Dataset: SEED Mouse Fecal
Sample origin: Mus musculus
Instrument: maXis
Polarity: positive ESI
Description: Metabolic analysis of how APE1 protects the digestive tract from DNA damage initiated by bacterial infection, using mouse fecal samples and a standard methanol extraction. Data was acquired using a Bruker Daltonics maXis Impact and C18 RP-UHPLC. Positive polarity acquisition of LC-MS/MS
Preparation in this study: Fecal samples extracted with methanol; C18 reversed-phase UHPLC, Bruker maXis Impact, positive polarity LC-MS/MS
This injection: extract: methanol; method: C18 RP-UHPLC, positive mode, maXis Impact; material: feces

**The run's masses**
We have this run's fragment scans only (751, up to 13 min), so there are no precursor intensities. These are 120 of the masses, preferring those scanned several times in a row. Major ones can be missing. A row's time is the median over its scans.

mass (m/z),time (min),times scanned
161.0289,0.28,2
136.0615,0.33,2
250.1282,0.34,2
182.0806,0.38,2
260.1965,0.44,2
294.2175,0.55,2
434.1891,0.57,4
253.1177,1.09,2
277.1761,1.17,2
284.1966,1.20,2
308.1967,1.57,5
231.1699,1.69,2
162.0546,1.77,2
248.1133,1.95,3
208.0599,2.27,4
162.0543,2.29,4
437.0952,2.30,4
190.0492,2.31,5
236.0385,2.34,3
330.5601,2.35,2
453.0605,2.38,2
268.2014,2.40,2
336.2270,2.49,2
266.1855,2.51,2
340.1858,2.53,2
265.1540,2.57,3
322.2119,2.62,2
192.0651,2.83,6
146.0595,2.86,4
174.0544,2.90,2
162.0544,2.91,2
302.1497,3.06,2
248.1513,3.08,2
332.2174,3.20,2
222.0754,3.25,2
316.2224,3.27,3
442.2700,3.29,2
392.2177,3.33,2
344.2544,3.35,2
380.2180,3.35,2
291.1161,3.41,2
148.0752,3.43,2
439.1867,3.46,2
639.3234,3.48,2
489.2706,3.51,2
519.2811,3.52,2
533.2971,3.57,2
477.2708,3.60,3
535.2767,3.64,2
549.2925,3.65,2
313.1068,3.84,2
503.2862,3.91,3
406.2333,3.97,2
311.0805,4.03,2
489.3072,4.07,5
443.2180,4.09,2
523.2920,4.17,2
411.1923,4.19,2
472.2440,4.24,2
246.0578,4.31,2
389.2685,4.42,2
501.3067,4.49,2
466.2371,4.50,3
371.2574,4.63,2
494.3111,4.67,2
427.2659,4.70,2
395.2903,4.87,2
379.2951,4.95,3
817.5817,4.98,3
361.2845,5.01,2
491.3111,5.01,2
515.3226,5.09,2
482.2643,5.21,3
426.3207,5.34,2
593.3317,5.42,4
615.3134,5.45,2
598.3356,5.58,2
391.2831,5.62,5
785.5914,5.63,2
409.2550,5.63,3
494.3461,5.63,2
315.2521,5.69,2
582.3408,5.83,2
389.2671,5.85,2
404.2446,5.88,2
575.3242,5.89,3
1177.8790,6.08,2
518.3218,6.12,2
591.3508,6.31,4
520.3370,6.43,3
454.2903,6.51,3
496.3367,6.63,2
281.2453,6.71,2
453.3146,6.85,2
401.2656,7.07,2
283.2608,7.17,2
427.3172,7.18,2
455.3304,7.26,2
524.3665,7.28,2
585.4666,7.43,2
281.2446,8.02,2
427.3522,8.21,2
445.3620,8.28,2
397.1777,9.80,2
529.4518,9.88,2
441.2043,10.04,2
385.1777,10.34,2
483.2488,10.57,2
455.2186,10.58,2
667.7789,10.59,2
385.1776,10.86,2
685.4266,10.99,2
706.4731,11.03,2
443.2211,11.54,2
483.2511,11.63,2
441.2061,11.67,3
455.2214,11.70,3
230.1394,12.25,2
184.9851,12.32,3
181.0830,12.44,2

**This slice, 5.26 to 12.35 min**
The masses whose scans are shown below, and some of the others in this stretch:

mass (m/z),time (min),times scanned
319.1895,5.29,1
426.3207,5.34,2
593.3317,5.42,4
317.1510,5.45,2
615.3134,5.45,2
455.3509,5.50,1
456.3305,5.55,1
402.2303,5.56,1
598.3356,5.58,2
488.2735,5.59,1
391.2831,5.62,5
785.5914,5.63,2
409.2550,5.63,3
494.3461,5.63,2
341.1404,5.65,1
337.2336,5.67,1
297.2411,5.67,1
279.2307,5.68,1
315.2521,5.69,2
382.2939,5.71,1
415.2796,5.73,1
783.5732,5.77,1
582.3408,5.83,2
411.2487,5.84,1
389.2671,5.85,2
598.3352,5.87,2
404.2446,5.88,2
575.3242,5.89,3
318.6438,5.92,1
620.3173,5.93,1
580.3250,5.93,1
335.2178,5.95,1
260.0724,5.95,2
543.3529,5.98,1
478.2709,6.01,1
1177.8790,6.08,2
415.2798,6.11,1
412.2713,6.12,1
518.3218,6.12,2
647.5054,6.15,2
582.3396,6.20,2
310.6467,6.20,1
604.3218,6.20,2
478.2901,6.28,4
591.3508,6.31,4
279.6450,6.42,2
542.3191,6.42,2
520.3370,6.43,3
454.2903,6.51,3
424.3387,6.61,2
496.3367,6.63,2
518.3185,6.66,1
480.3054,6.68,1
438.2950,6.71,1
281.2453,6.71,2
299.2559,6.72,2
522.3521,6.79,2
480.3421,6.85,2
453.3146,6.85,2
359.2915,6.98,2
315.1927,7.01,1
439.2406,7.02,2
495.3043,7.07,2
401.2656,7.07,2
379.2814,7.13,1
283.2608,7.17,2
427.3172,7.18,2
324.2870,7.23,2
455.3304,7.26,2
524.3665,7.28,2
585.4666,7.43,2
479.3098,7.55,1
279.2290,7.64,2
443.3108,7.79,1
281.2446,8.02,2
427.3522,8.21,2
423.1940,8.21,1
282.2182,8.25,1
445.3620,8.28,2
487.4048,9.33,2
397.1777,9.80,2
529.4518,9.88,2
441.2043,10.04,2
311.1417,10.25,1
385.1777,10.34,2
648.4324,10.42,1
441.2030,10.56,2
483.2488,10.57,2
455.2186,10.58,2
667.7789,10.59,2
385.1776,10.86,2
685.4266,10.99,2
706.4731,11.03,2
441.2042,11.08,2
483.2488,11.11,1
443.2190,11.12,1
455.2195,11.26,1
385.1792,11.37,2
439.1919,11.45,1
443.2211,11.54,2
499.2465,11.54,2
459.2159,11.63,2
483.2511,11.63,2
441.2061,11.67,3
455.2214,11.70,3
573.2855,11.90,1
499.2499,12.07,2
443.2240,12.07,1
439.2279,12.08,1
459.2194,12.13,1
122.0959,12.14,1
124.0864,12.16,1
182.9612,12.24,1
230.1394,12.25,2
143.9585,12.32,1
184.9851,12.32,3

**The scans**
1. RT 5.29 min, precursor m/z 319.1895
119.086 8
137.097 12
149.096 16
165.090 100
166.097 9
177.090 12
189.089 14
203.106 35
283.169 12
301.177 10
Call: C19H27O4+; most likely C19H26O4 as [M+H]+. No structure assigned.
Peak assignments:
119.086 = C9H11+
137.097 = C9H13O+ (loss of C10H14O3)
149.096 = C10H13O+ (loss of C9H14O3)
165.090 = C10H13O2+ (loss of C9H14O2)
177.090 = C11H13O2+ (loss of C8H14O2)
189.089 = C12H13O2+ (loss of C7H14O2)
203.106 = C13H15O2+ (loss of C6H12O2)
283.169 = C19H23O2+ (loss of 2 H2O)
301.177 = C19H25O3+ (loss of H2O)

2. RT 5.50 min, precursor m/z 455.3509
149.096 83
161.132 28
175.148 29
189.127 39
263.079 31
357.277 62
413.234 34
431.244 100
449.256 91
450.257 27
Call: Best ion formula, uncertain: C30H47O3+.
Peak assignments:
149.096 = C10H13O+
161.132 = C12H17+
175.148 = C13H19+
189.127 = C13H17O+
357.277 = C24H37O2+ (loss of C6H10O)

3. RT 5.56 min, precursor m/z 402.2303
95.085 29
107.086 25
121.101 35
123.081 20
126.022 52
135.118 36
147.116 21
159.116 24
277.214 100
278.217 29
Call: A weak lead: FA 18:3;O amide of taurine, C20H35NO5S, [M+H]+.
Peak assignments:
95.085 = C7H11+
107.086 = C8H11+
121.101 = C9H13+
123.081 = C8H11O+
126.022 = C2H8NO3S+
135.118 = C10H15+
147.116 = C11H15+
159.116 = C12H15+
277.214 = C18H29O2+ (loss of C2H7NO3S)

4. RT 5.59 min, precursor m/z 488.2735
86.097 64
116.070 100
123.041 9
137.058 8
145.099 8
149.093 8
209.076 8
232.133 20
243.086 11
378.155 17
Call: C26H38N3O6+; most likely C26H37N3O6 as [M+H]+. No structure assigned. Likely class: Carboxylic acids and derivatives.
Peak assignments:
86.097 = C5H12N+
116.070 = C5H10NO2+
123.041 = C2H7N2O4+
137.058 = C8H9O2+
145.099 = C11H13+
149.093 = C5H13N2O3+
209.076 = C6H13N2O6+
232.133 = C14H18NO2+
243.086 = C11H15O6+

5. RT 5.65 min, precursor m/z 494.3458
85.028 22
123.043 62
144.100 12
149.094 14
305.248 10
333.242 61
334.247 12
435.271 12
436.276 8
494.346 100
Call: Best ion formula, uncertain: C28H48NO6+. This scan alone may not settle the call.
Peak assignments:
85.028 = C4H5O2+
123.043 = C7H7O2+
144.100 = C7H14NO2+
305.248 = C20H33O2+ (loss of C8H15NO4)
333.242 = C21H33O3+ (loss of C7H15NO3)
435.271 = C25H39O6+ (loss of C3H9N)
494.346 = precursor

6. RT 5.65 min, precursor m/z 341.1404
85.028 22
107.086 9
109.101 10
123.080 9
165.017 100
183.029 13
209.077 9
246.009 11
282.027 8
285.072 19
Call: Tentatively 8-Prenylnaringenin, CC(C)=CCc1c(O)cc(O)c2c1OC(c1ccc(O)cc1)CC2=O (C20H20O5, [M+H]+).
Peak assignments:
85.028 = C4H5O2+
107.086 = C8H11+
109.101 = C8H13+
123.080 = C8H11O+
165.017 = C8H5O4+ (loss of C12H16O)
183.029 = C8H7O5+ (loss of C12H14)
285.072 = C16H13O5+ (loss of C4H8)
Ranked candidates for C20H20O5 [M+H]+:
0.58 8-Prenylnaringenin, CC(C)=CCc1c(O)cc(O)c2c1OC(c1ccc(O)cc1)CC2=O
0.04 6-Prenylnaringenin, CC(C)=CCc1c(O)cc2c(c1O)C(=O)CC(c1ccc(O)cc1)O2
0.38 none of these

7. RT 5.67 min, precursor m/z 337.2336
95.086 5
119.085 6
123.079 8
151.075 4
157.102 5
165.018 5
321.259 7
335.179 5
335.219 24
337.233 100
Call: Best ion formula, uncertain: C20H33O4+. This scan alone may not settle the call.

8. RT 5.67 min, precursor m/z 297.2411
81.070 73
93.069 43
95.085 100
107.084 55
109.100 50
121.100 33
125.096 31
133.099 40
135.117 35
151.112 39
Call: The ion is C18H33O3+. This scan alone may not settle the call.
Peak assignments:
81.070 = C6H9+
93.069 = C7H9+
95.085 = C7H11+
107.084 = C8H11+ (loss of C10H22O3)
109.100 = C8H13+ (loss of C10H20O3)
121.100 = C9H13+ (loss of C9H20O3)
125.096 = C8H13O+ (loss of C10H20O2)
133.099 = C10H13+
135.117 = C10H15+ (loss of C8H18O3)
151.112 = C10H15O+ (loss of C8H18O2)

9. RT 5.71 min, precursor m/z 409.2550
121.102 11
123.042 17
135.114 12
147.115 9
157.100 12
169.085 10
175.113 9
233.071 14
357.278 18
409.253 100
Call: Best ion formula, uncertain: C23H37O6+. This scan alone may not settle the call.

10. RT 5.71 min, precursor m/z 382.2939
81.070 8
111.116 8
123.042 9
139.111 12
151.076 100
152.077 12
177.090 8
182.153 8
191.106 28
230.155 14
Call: C22H40NO4+; most likely C22H36O4 as [M+NH4]+. No structure assigned.
Peak assignments:
81.070 = C6H9+
111.116 = C8H15+
139.111 = C9H15O+
151.076 = C9H11O2+
177.090 = C11H13O2+
182.153 = C11H20NO+
191.106 = C12H15O2+
Ranked candidates for C22H36O4 [M+NH4]+:
0.35 Methyl-10-gingerol, CCCCCCCCCC(O)CC(=O)CCc1ccc(OC)c(OC)c1
0.14 1-(3-ethoxy-4-hydroxyphenyl)-5-hydroxytetradecan-3-one, CCCCCCCCCC(O)CC(=O)CCc1ccc(O)c(OCC)c1
0.51 none of these

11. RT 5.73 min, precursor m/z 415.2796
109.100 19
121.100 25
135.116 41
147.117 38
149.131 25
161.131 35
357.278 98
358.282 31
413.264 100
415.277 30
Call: The ion is C24H40NaO4+. Likely class: Steroids and steroid derivatives.
Peak assignments:
109.100 = C8H13+
121.100 = C9H13+
135.116 = C10H15+
147.117 = C11H15+
161.131 = C12H17+
415.277 = precursor

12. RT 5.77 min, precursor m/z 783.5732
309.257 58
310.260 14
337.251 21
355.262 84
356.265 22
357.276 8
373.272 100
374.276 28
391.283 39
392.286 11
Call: Best ion formula, uncertain: C48H79O8+. The call may need more than this one scan.
Peak assignments:
309.257 = C23H33+
337.251 = C24H33O+
355.262 = C24H35O2+
357.276 = C24H37O2+
373.272 = C24H37O3+
391.283 = C24H39O4+
Ranked candidates for C48H78O8 [M+H]+:
0.17 CC(CCC(=O)O)C1CCC2C3C(O)CC4CC(OC(=O)CCC(C)C5CCC6C7C(O)CC8CC(O)CCC8(C)C7CC(O)C56C)CCC4(C)C3CCC12C
0.04 CC(CCC(=O)OC1CCC2(C)C(C1)CC(O)C1C2CC(O)C2(C)C(C(C)CCC(=O)O)CCC12)C1CCC2C3CCC4CC(O)CCC4(C)C3CC(O)C12C
0.03 CC(CCC(=O)OC1CCC2(C)C(C1)CC(O)C1C2CC(O)C2(C)C(C(C)CCC(=O)O)CCC12)C1CCC2C3C(O)CC4CC(O)CCC4(C)C3CCC12C
0.76 none of these

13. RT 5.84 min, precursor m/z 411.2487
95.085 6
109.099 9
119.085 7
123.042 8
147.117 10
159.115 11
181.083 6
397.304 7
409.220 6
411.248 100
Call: Best ion formula, uncertain: C24H36NaO4+. This scan alone may not settle the call.
Peak assignments:
95.085 = C7H11+
119.085 = C9H11+
123.042 = C5H8NaO2+
147.117 = C11H15+
159.115 = C12H15+
181.083 = C8H14NaO3+
411.248 = precursor

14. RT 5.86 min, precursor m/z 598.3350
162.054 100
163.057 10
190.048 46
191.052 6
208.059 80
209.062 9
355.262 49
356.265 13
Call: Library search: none. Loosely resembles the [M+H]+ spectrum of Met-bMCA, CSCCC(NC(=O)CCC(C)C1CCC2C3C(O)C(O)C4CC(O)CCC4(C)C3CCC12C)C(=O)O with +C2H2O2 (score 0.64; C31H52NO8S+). No formula scored well.

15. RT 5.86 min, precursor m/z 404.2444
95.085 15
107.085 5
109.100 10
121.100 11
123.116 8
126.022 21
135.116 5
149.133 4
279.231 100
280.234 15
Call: A weak lead: FA 18:2;O amide of taurine, C20H37NO5S, [M+H]+.
Peak assignments:
95.085 = C7H11+
107.085 = C8H11+
109.100 = C8H13+
121.100 = C9H13+
123.116 = C9H15+
126.022 = C2H8NO3S+
135.116 = C10H15+
149.133 = C11H17+
279.231 = C18H31O2+ (loss of C2H7NO3S)

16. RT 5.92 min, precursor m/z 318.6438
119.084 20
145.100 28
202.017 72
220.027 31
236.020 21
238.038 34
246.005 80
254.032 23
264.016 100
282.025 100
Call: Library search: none. No formula scored well.

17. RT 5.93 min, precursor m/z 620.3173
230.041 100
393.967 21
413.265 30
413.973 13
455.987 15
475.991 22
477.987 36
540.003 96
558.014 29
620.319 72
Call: Best ion formula, uncertain: C34H47NNaO8+. Another ion of the same compound would help confirm this. Much of the strong signal is not assigned to this ion.

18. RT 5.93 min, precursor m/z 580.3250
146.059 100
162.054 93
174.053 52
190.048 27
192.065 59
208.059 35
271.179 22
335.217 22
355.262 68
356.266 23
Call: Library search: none. No formula scored well.

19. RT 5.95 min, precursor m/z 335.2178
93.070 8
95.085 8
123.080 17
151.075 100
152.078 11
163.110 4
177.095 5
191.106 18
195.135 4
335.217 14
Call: Best ion formula, uncertain: C20H31O4+. This scan alone may not settle the call.
Peak assignments:
93.070 = C7H9+
95.085 = C7H11+
123.080 = C8H11O+
151.075 = C9H11O2+ (loss of C11H20O2)
163.110 = C11H15O+ (loss of C9H16O3)
191.106 = C12H15O2+ (loss of C8H16O2)
335.217 = precursor

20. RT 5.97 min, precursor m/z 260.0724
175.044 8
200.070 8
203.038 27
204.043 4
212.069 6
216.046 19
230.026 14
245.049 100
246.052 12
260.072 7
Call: C14H14NO2S+; most likely C14H13NO2S as [M+H]+. No structure assigned.
Peak assignments:
200.070 = C12H10NO2+ (loss of C2H4S)
212.069 = C13H10NO2+ (loss of CH4S)
216.046 = C12H10NOS+ (loss of C2H4O)
230.026 = C12H8NO2S+ (loss of C2H6)
260.072 = precursor

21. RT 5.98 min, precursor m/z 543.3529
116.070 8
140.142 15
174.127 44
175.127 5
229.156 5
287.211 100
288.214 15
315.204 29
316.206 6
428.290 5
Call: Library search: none. No formula scored well. Small ions: 140.142 C9H18N+, 116.070 C5H10NO2+.

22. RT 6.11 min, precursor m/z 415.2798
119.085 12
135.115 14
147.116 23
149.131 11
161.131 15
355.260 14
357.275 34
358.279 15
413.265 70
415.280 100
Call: The ion is C24H40NaO4+. Likely class: Steroids and steroid derivatives.
Peak assignments:
119.085 = C9H11+
147.116 = C11H15+
161.131 = C12H17+
355.260 = C22H36NaO2+ (loss of C2H4O2)
415.280 = precursor

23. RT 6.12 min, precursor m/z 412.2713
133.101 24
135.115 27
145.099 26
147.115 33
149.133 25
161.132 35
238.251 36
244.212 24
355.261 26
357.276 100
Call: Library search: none. No formula scored well. Small ions: 149.133 C11H17+, 133.101 C10H13+.

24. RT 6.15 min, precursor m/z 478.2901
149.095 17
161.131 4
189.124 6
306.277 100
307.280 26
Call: Tentatively GP-NAE 18:2, CCCCCC=CCC=CCCCCCCCC(=O)NCCOP(=O)(O)OCC(O)CO or a related isomer (C23H44NO7P, [M+H]+).
Peak assignments:
149.095 = C10H13O+
161.131 = C12H17+
306.277 = C20H36NO+ (loss of C3H9O6P)

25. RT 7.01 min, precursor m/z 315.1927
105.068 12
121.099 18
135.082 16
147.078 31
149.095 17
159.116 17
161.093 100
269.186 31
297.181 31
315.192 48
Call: The ion is C20H27O3+.
Peak assignments:
105.068 = C8H9+
147.078 = C10H11O+ (loss of C10H16O2)
149.095 = C10H13O+ (loss of C10H14O2)
159.116 = C12H15+ (loss of C8H12O3)
269.186 = C19H25O+ (loss of CH2O2)
297.181 = C20H25O2+ (loss of H2O)
315.192 = precursor

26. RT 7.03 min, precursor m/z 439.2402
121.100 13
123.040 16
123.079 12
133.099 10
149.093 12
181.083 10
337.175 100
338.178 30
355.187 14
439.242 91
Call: C25H36NaO5+; most likely C25H36O5 as [M+Na]+. No structure assigned. This scan alone may not settle the call.
Peak assignments:
121.100 = C9H13+
123.040 = C5H8NaO2+
149.093 = C8H14NaO+
181.083 = C8H14NaO3+
337.175 = C20H26NaO3+ (loss of C5H10O2)
439.242 = precursor

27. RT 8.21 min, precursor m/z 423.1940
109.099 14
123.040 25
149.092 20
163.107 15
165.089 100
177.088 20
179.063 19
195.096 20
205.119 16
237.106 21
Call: Best ion formula, uncertain: C20H32NaO8+. The call may need more than this one scan.
Peak assignments:
123.040 = C5H8NaO2+
149.092 = C8H14NaO+
177.088 = C9H14NaO2+
205.119 = C11H18NaO2+

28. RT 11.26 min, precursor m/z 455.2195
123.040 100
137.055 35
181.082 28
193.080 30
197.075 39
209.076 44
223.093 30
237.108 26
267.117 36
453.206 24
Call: Best ion formula, uncertain: C21H36NaO9+. This scan alone may not settle the call.
Peak assignments:
123.040 = C5H8NaO2+
181.082 = C8H14NaO3+
209.076 = C9H14NaO4+
223.093 = C10H16NaO4+
237.108 = C11H18NaO4+
267.117 = C12H20NaO5+ (loss of C9H16O4)

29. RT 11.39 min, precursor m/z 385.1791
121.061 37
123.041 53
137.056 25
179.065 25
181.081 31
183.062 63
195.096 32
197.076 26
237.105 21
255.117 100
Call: Best ion formula, uncertain: C17H30NaO8+.
Peak assignments:
121.061 = C6H10NaO+
123.041 = C5H8NaO2+
137.056 = C6H10NaO2+
181.081 = C8H14NaO3+
183.062 = C7H12NaO4+
197.076 = C8H14NaO4+ (loss of C9H16O4)
255.117 = C11H20NaO5+ (loss of C6H10O3)

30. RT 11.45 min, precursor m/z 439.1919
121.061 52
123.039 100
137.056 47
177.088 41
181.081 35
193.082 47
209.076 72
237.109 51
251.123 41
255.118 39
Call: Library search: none. No formula scored well.

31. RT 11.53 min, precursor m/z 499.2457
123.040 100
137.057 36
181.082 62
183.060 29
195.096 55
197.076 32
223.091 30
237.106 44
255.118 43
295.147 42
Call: Best ion formula, uncertain: C23H40NaO10+. This scan alone may not settle the call.
Peak assignments:
123.040 = C5H8NaO2+
137.057 = C6H10NaO2+
181.082 = C8H14NaO3+
197.076 = C8H14NaO4+
223.091 = C10H16NaO4+
237.106 = C11H18NaO4+
295.147 = C14H24NaO5+

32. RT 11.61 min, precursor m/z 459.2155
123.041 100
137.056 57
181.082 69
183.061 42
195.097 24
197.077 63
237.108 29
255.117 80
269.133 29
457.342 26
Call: Best ion formula, uncertain: C20H36NaO10+. Another ion of the same compound would help confirm this.
Peak assignments:
123.041 = C5H8NaO2+
137.056 = C6H10NaO2+
181.082 = C8H14NaO3+
183.061 = C7H12NaO4+
195.097 = C9H16NaO3+
197.077 = C8H14NaO4+
237.108 = C11H18NaO4+
255.117 = C11H20NaO5+
269.133 = C12H22NaO5+ (loss of C8H14O5)

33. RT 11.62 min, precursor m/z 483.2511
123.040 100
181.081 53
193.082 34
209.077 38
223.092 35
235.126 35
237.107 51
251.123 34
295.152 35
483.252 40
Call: Best ion formula, uncertain: C23H40NaO9+. This scan alone may not settle the call.
Peak assignments:
123.040 = C5H8NaO2+
193.082 = C9H14NaO3+
209.077 = C9H14NaO4+
223.092 = C10H16NaO4+
237.107 = C11H18NaO4+
251.123 = C12H20NaO4+
483.252 = precursor

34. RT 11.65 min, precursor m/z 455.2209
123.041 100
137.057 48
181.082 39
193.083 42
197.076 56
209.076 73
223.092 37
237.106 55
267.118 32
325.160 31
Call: C21H36NaO9+; most likely C21H36O9 as [M+Na]+. No structure assigned. This scan alone may not settle the call.
Peak assignments:
123.041 = C5H8NaO2+
137.057 = C6H10NaO2+
181.082 = C8H14NaO3+
193.083 = C9H14NaO3+
197.076 = C8H14NaO4+
209.076 = C9H14NaO4+
223.092 = C10H16NaO4+
237.106 = C11H18NaO4+
267.118 = C12H20NaO5+ (loss of C9H16O4)
325.160 = C15H26NaO6+ (loss of C6H10O3)

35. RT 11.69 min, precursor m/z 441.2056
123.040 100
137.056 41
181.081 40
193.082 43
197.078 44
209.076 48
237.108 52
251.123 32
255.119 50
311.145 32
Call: C20H34NaO9+; most likely C20H34O9 as [M+Na]+. No structure assigned. This scan alone may not settle the call.
Peak assignments:
123.040 = C5H8NaO2+
137.056 = C6H10NaO2+
181.081 = C8H14NaO3+
193.082 = C9H14NaO3+
197.078 = C8H14NaO4+
209.076 = C9H14NaO4+
237.108 = C11H18NaO4+
251.123 = C12H20NaO4+ (loss of C8H14O5)

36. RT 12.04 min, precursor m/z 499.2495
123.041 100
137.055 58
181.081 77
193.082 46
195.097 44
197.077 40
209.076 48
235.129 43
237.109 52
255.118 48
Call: Best ion formula, uncertain: C23H40NaO10+. This scan alone may not settle the call.
Peak assignments:
123.041 = C5H8NaO2+
137.055 = C6H10NaO2+
181.081 = C8H14NaO3+
193.082 = C9H14NaO3+
195.097 = C9H16NaO3+
197.077 = C8H14NaO4+
209.076 = C9H14NaO4+
235.129 = C12H20NaO3+

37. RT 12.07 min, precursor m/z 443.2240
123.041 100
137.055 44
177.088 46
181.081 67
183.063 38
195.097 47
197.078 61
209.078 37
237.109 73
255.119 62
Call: Best ion formula, uncertain: C20H36NaO9+. Another ion of the same compound would help confirm this.
Peak assignments:
123.041 = C5H8NaO2+
137.055 = C6H10NaO2+
177.088 = C9H14NaO2+
181.081 = C8H14NaO3+
195.097 = C9H16NaO3+
197.078 = C8H14NaO4+

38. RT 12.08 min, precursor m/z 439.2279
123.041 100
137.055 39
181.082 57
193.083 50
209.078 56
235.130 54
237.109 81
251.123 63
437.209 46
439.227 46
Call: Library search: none. Formula candidates: C21H36NaO8+ 0.17.

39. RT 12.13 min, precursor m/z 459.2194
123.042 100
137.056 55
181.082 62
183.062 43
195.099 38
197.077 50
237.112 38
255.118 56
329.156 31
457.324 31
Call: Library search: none. Formula candidates: C20H36NaO10+ 0.13.

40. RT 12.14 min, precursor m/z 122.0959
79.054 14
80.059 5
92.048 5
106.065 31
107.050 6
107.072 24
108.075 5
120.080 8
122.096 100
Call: C8H12N+; most likely C8H11N as [M+H]+. No structure assigned. Likely class: Pyridines and derivatives.
Peak assignments:
79.054 = C6H7+ (loss of C2H5N)
92.048 = C6H6N+ (loss of C2H6)
106.065 = C7H8N+ (loss of CH4)
122.096 = precursor
Ranked candidates for C8H11N [M+H]+:
0.38 2,4,6-Trimethylpyridine, Cc1cc(C)nc(C)c1
0.04 2,3,6-trimethylpyridine, Cc1ccc(C)c(C)n1
0.58 none of these

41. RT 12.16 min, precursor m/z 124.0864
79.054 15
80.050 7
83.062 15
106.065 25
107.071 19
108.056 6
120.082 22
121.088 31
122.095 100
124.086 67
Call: The ion is C6H10N3+. This scan alone may not settle the call. Much of the strong signal is not assigned to this ion.

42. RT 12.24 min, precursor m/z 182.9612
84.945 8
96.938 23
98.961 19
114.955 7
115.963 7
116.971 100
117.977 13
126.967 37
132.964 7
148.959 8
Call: Likely inorganic or metal-containing ion.

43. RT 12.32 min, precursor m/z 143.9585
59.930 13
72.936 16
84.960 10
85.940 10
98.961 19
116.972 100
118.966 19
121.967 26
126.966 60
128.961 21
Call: Likely inorganic or metal-containing ion.

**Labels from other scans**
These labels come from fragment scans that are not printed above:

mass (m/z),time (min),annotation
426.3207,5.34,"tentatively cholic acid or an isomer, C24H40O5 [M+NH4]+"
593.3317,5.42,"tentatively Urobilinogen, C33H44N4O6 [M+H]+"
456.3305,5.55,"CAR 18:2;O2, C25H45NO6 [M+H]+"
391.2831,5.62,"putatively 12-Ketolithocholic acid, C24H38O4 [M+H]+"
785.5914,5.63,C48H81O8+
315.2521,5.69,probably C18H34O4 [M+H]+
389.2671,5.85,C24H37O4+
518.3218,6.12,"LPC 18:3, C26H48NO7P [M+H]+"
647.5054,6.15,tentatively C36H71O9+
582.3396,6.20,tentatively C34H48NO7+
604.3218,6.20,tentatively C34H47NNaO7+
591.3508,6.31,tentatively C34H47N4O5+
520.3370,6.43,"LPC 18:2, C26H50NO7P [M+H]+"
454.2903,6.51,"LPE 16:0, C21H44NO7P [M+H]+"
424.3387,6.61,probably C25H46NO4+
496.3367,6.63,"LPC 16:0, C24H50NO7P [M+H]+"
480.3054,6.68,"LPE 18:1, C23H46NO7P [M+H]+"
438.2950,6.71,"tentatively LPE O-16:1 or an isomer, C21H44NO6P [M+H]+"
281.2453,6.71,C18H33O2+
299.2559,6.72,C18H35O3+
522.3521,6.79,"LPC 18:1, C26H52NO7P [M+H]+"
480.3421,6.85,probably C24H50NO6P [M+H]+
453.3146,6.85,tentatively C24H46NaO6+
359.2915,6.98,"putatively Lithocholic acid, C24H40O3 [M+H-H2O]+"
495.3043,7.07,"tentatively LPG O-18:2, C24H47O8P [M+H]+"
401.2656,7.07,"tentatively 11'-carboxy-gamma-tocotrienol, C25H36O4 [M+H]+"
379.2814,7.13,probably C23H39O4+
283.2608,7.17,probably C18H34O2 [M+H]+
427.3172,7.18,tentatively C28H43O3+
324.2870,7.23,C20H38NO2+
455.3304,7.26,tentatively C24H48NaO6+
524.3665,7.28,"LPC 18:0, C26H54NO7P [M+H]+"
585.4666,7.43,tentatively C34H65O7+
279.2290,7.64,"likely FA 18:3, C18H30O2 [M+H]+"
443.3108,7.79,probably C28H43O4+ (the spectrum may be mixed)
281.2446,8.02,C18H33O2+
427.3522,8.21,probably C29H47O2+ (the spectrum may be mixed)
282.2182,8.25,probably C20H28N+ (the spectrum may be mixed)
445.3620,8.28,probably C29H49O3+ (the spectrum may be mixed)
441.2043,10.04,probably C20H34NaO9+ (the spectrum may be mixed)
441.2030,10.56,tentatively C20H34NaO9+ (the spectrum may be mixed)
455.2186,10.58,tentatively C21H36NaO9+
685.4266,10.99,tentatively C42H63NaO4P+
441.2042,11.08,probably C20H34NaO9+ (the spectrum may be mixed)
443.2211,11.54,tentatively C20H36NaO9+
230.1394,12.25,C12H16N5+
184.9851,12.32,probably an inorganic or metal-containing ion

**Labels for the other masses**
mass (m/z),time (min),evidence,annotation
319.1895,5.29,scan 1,probably C19H26O4 [M+H]+
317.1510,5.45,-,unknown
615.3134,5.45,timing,probably [M+Na]+ of the molecule that gives 593.3317 (tentatively Urobilinogen)
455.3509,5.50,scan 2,tentatively C30H47O3+
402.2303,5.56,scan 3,"tentatively FA 18:3;O amide of taurine, C20H35NO5S [M+H]+"
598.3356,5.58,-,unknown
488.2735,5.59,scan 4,probably C26H37N3O6 [M+H]+
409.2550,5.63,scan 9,tentatively C23H37O6+
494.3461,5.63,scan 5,tentatively C28H48NO6+
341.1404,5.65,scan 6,"tentatively 8-Prenylnaringenin, C20H20O5 [M+H]+"
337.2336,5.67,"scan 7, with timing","tentatively C20H33O4+, though it may just be [M+Na]+ of the molecule that gives 315.2521 (C18H34O4)"
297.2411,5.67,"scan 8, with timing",probably [M+H-H2O]+ of the molecule that gives 315.2521 (C18H34O4)
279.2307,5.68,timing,probably [M+H-2H2O]+ of the molecule that gives 315.2521 (C18H34O4)
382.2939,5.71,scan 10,probably C22H36O4 [M+NH4]+
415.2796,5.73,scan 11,C24H40NaO4+
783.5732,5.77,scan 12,tentatively C48H79O8+
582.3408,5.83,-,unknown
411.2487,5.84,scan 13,tentatively C24H36NaO4+
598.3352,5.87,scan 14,unknown
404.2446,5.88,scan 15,"tentatively FA 18:2;O amide of taurine, C20H37NO5S [M+H]+"
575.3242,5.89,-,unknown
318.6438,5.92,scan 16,unknown
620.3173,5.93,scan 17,tentatively C34H47NNaO8+ (the spectrum may be mixed)
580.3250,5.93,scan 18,unknown
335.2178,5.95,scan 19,tentatively C20H31O4+
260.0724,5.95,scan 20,probably C14H13NO2S [M+H]+
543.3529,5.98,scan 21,unknown
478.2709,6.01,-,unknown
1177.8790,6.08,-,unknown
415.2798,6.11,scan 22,C24H40NaO4+
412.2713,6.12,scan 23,unknown
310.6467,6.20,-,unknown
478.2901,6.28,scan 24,"tentatively GP-NAE 18:2 or an isomer, C23H44NO7P [M+H]+"
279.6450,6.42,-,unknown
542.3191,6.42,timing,probably [M+Na]+ of the molecule that gives 520.3370 (LPC 18:2)
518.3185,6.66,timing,probably [M+Na]+ of the molecule that gives 496.3367 (LPC 16:0)
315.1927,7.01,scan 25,C20H27O3+
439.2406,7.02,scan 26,probably C25H36O5 [M+Na]+
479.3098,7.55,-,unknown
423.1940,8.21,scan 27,tentatively C20H32NaO8+
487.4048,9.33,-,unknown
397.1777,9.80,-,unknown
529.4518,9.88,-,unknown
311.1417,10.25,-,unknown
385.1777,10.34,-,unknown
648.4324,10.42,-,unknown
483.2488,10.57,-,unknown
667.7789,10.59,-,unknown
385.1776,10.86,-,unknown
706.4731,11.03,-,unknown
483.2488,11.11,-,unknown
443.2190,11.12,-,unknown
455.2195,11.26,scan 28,tentatively C21H36NaO9+
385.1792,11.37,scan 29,tentatively C17H30NaO8+
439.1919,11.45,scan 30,unknown
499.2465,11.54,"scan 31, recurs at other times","tentatively C23H40NaO10+ (perhaps background, or a peak's tail)"
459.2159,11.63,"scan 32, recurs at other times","tentatively C20H36NaO10+ (perhaps background, or a peak's tail)"
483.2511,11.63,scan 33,tentatively C23H40NaO9+
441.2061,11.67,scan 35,probably C20H34O9 [M+Na]+
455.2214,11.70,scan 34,probably C21H36O9 [M+Na]+
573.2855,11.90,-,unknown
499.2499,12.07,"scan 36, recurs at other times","tentatively C23H40NaO10+ (perhaps background, or a peak's tail)"
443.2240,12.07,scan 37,tentatively C20H36NaO9+
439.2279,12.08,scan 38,unknown
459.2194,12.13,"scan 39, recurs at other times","unknown (perhaps background, or a peak's tail)"
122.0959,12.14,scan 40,probably C8H11N [M+H]+
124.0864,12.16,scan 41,probably C6H10N3+ (the spectrum may be mixed)
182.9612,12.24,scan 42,probably an inorganic or metal-containing ion
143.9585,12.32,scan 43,probably an inorganic or metal-containing ion

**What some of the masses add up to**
- At 5.42 min, 2 masses probably come from one molecule, tentatively Urobilinogen (C33H44N4O6): 593.3317 [M+H]+ and 615.3134 [M+Na]+.
- At 5.69 min, 3 masses probably come from one molecule, C18H34O4: 315.2521 [M+H]+, 297.2411 [M+H-H2O]+ and 279.2307 [M+H-2H2O]+.
- At 6.43 min, 2 masses probably come from one molecule, LPC 18:2 (C26H50NO7P): 520.3370 [M+H]+ and 542.3191 [M+Na]+.
- At 6.63 min, 2 masses probably come from one molecule, LPC 16:0 (C24H50NO7P): 496.3367 [M+H]+ and 518.3185 [M+Na]+.